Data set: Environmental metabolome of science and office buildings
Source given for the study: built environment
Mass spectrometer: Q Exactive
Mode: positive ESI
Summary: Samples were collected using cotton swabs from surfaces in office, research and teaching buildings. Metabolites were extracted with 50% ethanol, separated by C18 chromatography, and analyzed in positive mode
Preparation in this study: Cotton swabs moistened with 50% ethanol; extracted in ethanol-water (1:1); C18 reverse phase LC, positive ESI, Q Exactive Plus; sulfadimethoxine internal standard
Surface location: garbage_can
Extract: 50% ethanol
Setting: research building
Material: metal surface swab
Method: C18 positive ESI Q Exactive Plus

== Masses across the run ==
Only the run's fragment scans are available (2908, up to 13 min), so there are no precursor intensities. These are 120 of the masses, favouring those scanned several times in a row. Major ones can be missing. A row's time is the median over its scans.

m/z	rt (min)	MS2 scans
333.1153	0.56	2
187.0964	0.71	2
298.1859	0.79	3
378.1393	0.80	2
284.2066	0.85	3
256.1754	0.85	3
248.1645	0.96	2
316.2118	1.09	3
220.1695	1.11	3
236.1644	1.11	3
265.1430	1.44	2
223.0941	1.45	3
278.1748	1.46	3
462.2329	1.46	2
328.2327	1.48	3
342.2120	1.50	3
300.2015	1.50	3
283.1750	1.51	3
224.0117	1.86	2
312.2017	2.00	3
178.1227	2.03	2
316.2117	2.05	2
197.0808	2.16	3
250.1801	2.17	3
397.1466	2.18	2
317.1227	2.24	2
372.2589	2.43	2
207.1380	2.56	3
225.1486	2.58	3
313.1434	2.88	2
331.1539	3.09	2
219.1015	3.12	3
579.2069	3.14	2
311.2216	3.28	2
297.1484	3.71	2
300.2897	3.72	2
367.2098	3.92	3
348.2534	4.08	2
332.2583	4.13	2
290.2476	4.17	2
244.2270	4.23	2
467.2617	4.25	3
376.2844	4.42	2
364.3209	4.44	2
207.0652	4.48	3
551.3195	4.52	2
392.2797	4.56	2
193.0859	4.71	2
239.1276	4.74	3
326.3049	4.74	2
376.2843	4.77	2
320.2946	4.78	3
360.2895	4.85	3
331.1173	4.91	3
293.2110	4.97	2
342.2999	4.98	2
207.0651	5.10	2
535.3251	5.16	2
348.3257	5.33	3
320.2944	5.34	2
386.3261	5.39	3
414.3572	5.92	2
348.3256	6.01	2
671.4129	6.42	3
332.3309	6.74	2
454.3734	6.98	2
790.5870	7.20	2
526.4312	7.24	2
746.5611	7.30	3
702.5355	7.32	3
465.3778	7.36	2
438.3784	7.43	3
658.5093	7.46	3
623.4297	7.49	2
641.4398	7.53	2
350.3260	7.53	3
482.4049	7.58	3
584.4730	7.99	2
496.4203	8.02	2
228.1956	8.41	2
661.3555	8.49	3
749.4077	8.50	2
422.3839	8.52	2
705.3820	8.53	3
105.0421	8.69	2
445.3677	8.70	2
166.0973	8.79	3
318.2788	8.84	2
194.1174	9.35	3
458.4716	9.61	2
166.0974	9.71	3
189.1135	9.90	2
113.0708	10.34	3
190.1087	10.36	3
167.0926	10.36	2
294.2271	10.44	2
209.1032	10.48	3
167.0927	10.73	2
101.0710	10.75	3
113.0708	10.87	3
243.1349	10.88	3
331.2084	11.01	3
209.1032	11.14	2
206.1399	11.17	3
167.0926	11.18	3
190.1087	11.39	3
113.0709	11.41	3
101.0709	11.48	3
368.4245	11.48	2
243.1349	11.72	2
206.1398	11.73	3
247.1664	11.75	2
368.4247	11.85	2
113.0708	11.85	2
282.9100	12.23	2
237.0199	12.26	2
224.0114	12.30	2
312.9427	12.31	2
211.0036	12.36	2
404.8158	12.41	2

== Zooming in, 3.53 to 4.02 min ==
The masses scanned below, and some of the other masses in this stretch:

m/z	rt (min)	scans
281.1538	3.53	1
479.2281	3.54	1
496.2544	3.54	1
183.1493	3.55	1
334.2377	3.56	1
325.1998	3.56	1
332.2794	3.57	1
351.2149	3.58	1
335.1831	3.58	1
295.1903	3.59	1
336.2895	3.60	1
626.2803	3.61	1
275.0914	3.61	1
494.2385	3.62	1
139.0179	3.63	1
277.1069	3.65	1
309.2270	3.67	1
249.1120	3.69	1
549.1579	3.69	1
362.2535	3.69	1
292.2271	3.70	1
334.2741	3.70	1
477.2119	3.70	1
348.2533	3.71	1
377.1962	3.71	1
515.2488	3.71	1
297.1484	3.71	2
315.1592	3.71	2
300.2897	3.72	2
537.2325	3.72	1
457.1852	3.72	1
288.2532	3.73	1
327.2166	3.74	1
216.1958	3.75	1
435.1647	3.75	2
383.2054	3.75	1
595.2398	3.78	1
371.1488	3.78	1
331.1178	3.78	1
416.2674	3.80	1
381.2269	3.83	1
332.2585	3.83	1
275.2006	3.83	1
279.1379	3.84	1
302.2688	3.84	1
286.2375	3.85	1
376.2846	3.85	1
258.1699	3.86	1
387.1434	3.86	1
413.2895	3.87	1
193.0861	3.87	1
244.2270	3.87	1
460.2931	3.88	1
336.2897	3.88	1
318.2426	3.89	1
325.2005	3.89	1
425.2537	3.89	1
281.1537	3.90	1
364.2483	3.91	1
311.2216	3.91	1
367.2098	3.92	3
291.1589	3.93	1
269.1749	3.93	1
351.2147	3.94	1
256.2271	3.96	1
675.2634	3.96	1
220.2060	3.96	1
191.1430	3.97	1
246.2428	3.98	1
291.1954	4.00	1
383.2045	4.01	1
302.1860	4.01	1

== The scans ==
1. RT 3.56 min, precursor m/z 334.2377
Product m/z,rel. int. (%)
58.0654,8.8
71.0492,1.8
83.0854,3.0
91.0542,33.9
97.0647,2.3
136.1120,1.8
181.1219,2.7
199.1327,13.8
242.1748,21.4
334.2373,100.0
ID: Peaks explained: 242.1748 C13H24NO3+, 91.0542 C7H7+. The ion is C20H32NO3+.
Candidates for C20H32NO3 [M]+, with the chance of each:
  C[N+](C)(CCCCC(=O)CCCCCC(=O)O)Cc1ccccc1 (in silico) 0.11
  other 0.89

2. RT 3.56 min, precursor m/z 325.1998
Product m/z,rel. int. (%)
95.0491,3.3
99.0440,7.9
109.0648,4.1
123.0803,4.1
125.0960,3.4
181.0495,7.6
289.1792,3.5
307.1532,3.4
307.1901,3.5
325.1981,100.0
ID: Losses from the precursor: H2O to 307.1901, 2 H2O to 289.1792. Tentative formulas, best first: C18H29O5+, score 0.80. Assuming C18H29O5+: fragments: 181.0495 C9H9O4+, 99.0440 C5H7O2+. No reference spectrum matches.

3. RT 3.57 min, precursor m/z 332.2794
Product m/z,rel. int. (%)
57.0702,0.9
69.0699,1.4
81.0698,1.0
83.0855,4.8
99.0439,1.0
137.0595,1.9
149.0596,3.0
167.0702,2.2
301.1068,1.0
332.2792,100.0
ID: Ion formula probably C18H38NO4+.

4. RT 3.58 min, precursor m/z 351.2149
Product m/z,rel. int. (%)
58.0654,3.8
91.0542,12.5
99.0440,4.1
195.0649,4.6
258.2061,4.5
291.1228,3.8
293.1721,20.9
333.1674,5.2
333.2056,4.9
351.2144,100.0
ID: Ion formula probably C20H31O5+. This scan alone may not settle the call.

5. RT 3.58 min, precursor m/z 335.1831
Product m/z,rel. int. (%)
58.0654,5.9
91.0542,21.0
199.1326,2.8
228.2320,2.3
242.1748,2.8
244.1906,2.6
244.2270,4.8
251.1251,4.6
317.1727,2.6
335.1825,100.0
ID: Losses from the precursor: H2O to 317.1727. Ion C17H28NaO5+, likely [M+Na]+ of C17H28O5; structure open. This scan alone may not settle the call.

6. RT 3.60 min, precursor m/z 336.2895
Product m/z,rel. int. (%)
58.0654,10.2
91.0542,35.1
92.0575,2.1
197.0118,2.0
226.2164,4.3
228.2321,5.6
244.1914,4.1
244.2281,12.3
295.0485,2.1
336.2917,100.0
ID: Small ions: 91.0542 C7H7+, 58.0654 C3H8N+. Often a marker: 91.0542 (benzyl or tropylium); isomers are possible. Formula: undetermined. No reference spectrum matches.

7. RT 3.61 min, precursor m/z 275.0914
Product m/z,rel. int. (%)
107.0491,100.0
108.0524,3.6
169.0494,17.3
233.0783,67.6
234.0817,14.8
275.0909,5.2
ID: [M+H]+ of C15H14O5, probably phloretin, O=C(CCc1ccc(O)cc1)c1c(O)cc(O)cc1O. Likely class: Linear 1,3-diarylpropanoids.
Candidates for C15H14O5 [M+H]+, with the chance of each:
  phloretin, O=C(CCc1ccc(O)cc1)c1c(O)cc(O)cc1O 0.90
  other 0.10

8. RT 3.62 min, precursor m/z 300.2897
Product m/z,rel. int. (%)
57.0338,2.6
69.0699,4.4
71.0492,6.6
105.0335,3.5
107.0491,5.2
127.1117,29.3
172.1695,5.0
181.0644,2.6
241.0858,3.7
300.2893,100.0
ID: The ion is C18H38NO2+.

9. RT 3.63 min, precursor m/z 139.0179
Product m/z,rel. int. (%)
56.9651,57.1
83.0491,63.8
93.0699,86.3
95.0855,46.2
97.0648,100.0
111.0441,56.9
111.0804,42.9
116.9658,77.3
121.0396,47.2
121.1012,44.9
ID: Formula: undetermined. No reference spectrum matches.

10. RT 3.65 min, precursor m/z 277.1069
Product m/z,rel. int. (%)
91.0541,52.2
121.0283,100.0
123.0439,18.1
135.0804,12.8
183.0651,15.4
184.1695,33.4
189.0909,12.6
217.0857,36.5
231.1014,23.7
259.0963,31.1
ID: Ion C15H17O5+, likely [M+H]+ of C15H16O5; structure open.

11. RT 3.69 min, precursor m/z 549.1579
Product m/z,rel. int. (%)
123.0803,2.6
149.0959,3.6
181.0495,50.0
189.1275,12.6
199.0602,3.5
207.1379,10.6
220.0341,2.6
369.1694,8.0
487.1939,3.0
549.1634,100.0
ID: Small ions: 149.0959 C10H13O+, 123.0803 C8H11O+. Tentative formulas, best first: C24H30NaO13+, score 0.55. The first would be C24H30O13 as [M+Na]+. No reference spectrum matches.

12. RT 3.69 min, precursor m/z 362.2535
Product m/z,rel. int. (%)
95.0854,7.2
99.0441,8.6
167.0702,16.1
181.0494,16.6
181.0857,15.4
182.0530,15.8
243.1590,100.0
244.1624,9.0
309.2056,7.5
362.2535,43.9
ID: Fragments: 309.2056 C18H29O4+, 243.1590 C13H23O4+, 181.0857 C10H13O3+, 181.0494 C9H9O4+, 167.0702 C9H11O3+, 99.0441 C5H7O2+. Ion formula probably C18H36NO6+.

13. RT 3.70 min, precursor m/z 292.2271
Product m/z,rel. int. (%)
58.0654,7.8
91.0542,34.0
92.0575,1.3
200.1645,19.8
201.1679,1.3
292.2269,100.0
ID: Ion C18H30NO2+, likely [M]+ of C18H30NO2; structure open. Likely class: Benzene and substituted derivatives.
Candidates for C18H30NO2 [M]+, with the chance of each:
  C[N+](C)(CCCCCCCCC(=O)O)Cc1ccccc1 (in silico) 0.13
  other 0.87

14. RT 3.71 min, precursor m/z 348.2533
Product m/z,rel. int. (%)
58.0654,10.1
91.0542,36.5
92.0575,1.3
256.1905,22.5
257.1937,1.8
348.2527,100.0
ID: Assigned ions: 256.1905 C14H26NO3+, 91.0542 C7H7+, 58.0654 C3H8N+. The ion is C21H34NO3+.

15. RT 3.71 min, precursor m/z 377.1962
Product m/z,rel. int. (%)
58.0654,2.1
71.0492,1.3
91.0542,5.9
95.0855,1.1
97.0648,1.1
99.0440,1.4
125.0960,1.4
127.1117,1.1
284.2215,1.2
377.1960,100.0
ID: Ion formula probably C21H29O6+.

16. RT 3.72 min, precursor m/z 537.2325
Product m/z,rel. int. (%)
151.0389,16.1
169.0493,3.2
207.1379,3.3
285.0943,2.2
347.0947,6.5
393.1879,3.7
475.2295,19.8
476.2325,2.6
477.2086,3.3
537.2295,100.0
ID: Peaks explained: 475.2295 C24H36NaO8+, 393.1879 C19H30NaO7+, 347.0947 C12H20NaO10+, 151.0389 C8H7O3+. Ion C25H38NaO11+, likely [M+Na]+ of C25H38O11; structure open.
Candidates for C25H38O11 [M+Na]+, with the chance of each:
  CC1=CC(=O)CC(C)(C)C1C=CC(C)OC1OC(COC(=O)CC(C)(O)CC(=O)O)C(O)C(O)C1O (in silico) 0.07
  CC1=CC(=O)CC(C)(C)C1C=CC(C)OC1OC(CO)C(O)C(OC(=O)CC(C)(O)CC(=O)O)C1O (in silico) 0.05
  other 0.88

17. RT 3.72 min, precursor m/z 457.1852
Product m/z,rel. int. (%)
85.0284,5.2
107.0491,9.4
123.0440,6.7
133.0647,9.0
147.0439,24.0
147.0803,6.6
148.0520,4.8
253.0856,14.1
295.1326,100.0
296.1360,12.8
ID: The ion is C25H29O8+.

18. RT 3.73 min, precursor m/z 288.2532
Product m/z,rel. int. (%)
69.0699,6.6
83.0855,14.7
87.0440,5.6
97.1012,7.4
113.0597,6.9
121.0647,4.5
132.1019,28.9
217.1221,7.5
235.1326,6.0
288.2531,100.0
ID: Fragments: 132.1019 C6H14NO2+, 113.0597 C6H9O2+, 97.1012 C7H13+, 87.0440 C4H7O2+, 83.0855 C6H11+, 69.0699 C5H9+. The ion is C16H34NO3+.

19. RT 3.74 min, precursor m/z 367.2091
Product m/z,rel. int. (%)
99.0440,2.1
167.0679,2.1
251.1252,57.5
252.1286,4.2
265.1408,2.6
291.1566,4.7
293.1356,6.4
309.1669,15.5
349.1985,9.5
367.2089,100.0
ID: Losses from the precursor: H2O to 349.1985. Peaks explained: 349.1985 C18H30NaO5+, 309.1669 C15H26NaO5+, 293.1356 C14H22NaO5+, 291.1566 C15H24NaO4+, 265.1408 C13H22NaO4+, 251.1252 C12H20NaO4+. Ion C18H32NaO6+, likely [M+Na]+ of C18H32O6; structure open.

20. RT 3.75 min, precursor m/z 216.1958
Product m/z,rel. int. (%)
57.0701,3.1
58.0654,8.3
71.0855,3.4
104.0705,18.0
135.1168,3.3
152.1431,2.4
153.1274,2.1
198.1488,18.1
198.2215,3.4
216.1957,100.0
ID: Ion C12H26NO2+, likely [M+H]+ of C12H25NO2; structure open. Likely class: Carboxylic acids and derivatives.

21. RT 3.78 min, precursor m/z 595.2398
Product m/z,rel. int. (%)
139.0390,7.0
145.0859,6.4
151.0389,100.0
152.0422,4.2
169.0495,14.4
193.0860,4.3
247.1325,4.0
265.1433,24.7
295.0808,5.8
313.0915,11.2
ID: Ion formula probably C29H39O13+.

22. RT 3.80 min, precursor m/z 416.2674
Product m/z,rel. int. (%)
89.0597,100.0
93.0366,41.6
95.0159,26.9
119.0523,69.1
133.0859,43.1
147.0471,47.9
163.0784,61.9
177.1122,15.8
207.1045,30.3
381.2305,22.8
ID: Losses from the precursor: H2O + NH3 to 381.2305. Small ions: 133.0859 C6H13O3+, 89.0597 C4H9O2+. Often a marker: 133.0859 (polyethylene glycol unit), 89.0597 (polyethylene glycol unit); isomers are possible. Formula: undetermined. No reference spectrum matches.

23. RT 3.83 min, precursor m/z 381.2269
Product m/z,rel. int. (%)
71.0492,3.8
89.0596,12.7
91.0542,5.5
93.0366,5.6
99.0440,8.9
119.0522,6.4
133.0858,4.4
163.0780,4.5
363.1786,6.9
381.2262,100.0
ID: Small ions: 133.0858 C6H13O3+, 99.0440 C5H7O2+, 91.0542 C7H7+, 89.0596 C4H9O2+, 71.0492 C4H7O+. Often a marker: 133.0858 (polyethylene glycol unit), 91.0542 (benzyl or tropylium), 89.0596 (polyethylene glycol unit); isomers are possible. Formula: undetermined. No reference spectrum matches.

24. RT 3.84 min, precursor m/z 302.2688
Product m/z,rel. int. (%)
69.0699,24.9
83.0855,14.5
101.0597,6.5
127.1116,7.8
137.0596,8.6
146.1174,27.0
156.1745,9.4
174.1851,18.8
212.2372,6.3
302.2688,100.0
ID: Ion formula probably C17H36NO3+.

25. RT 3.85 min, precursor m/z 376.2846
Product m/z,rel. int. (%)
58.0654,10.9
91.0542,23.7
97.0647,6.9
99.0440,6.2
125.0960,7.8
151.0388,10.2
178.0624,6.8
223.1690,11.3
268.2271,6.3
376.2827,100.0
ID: Fragments: 223.1690 C14H23O2+, 91.0542 C7H7+, 58.0654 C3H8N+. Ion formula probably C23H38NO3+.

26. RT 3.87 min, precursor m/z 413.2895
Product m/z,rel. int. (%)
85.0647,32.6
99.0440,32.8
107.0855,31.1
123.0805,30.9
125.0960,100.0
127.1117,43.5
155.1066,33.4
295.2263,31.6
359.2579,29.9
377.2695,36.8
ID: Fragments: 377.2695 C23H37O4+, 127.1117 C8H15O+, 125.0960 C8H13O+. Ion formula probably C23H41O6+.

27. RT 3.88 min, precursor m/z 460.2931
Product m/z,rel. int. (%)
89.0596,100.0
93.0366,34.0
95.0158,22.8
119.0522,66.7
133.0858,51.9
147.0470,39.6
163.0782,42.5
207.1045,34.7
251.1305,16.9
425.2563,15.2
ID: Losses from the precursor: H2O + NH3 to 425.2563. Small ions: 133.0858 C6H13O3+, 89.0596 C4H9O2+. Often a marker: 133.0858 (polyethylene glycol unit), 89.0596 (polyethylene glycol unit); isomers are possible. Formula: undetermined. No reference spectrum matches.

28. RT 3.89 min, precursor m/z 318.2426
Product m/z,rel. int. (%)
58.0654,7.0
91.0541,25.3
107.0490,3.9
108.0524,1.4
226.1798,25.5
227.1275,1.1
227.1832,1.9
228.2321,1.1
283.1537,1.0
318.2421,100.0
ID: Fragment formulas: 226.1798 C13H24NO2+, 91.0541 C7H7+. The ion is C20H32NO2+.

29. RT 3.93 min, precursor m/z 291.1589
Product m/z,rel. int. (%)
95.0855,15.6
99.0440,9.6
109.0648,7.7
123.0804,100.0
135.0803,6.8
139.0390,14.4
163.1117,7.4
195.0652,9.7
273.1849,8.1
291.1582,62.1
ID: The ion is C17H23O4+.

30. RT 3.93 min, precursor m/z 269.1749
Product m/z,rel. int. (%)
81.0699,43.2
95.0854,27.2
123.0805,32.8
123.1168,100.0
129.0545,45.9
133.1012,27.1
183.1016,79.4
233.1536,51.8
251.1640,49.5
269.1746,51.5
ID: Assigned ions: 183.1016 C10H15O3+, 123.1168 C9H15+. The ion is C15H25O4+.

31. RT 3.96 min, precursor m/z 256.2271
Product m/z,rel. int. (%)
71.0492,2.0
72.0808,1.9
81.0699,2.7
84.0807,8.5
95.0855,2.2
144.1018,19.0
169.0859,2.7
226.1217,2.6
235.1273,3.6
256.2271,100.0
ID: The ion is C15H30NO2+.

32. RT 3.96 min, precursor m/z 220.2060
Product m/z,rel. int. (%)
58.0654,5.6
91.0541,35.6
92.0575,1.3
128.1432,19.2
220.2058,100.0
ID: The ion is C15H26N+. Likely class: Benzene and substituted derivatives.

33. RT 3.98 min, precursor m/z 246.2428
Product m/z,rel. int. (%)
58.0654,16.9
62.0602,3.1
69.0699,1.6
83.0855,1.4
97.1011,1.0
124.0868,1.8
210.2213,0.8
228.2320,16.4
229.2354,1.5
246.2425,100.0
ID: Peaks explained: 228.2320 C14H30NO+, 62.0602 C2H8NO+, 58.0654 C3H8N+. Ion C14H32NO2+, likely [M+H]+ of C14H31NO2; structure open.
Candidates for C14H31NO2 [M+H]+, with the chance of each:
  2-hydroxy-N,N-dimethyldodecan-1-amine oxide, CCCCCCCCCCC(O)C[N+](C)(C)[O-] 0.21
  other 0.79

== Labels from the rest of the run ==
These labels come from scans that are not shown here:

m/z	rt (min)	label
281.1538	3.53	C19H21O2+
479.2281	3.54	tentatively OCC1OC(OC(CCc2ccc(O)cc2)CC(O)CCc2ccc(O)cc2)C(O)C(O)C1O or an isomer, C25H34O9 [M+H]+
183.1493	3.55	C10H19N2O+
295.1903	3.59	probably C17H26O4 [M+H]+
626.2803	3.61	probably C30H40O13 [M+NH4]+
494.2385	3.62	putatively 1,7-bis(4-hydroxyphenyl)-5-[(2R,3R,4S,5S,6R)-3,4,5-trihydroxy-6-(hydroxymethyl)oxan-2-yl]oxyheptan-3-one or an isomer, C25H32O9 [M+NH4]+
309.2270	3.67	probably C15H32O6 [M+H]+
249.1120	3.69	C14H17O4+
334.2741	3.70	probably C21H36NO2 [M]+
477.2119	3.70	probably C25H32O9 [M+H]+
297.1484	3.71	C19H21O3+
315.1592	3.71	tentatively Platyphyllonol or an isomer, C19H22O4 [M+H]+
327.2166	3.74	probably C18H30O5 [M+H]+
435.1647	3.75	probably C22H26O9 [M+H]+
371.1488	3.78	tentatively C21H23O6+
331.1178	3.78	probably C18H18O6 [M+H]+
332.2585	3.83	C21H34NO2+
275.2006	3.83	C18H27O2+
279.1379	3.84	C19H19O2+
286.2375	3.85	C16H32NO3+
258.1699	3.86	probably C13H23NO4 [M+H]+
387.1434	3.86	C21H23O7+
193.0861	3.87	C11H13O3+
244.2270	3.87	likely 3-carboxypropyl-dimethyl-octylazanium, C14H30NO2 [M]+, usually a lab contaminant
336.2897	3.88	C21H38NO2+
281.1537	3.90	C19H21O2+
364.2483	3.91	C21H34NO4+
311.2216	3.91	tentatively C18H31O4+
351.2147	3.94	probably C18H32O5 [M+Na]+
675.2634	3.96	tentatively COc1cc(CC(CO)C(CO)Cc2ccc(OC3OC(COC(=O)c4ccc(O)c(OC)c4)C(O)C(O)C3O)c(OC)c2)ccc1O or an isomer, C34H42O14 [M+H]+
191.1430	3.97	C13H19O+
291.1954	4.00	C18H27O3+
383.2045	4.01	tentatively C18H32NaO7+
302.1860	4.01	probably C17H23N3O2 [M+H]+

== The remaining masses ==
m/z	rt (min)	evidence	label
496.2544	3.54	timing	probably [M+NH4]+ of the molecule that gives 479.2281 (C25H34O9)
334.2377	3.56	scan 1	C20H32NO3+
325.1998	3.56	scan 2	unknown
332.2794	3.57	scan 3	tentatively C18H38NO4+
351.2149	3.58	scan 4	tentatively C20H31O5+
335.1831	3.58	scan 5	probably C17H28O5 [M+Na]+
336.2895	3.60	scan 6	unknown
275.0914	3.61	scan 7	likely phloretin, C15H14O5 [M+H]+
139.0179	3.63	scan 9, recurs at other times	unknown (perhaps background, or a peak's tail)
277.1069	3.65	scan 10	probably C15H16O5 [M+H]+
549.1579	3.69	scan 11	unknown
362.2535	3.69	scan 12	tentatively C18H36NO6+
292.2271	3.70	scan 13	probably C18H30NO2 [M]+
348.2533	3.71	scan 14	C21H34NO3+
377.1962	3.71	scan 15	tentatively C21H29O6+
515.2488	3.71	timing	probably [M+H]+ of the molecule that gives 537.2325 (C25H38O11)
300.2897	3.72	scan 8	C18H38NO2+
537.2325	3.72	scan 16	probably C25H38O11 [M+Na]+
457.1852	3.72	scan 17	C25H29O8+
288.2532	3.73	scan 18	C16H34NO3+
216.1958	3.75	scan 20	probably C12H25NO2 [M+H]+
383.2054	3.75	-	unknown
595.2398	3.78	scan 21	tentatively C29H39O13+
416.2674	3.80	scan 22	unknown
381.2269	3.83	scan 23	unknown
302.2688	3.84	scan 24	tentatively C17H36NO3+
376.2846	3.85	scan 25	tentatively C23H38NO3+
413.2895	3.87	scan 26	tentatively C23H41O6+
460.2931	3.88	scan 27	unknown
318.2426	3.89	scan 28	C20H32NO2+
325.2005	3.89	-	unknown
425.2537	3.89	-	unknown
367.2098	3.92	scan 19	probably C18H32O6 [M+Na]+
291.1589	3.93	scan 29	C17H23O4+
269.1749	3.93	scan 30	C15H25O4+
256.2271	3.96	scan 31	C15H30NO2+
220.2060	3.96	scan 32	C15H26N+
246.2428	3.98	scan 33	probably C14H31NO2 [M+H]+

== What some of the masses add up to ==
- At 3.54 min, 2 masses probably come from one molecule, tentatively OCC1OC(OC(CCc2ccc(O)cc2)CC(O)CCc2ccc(O)cc2)C(O)C(O)C1O or an isomer (C25H34O9): 479.2281 [M+H]+ and 496.2544 [M+NH4]+.
- At 3.72 min, 2 masses probably come from one molecule, C25H38O11: 537.2325 [M+Na]+ and 515.2488 [M+H]+.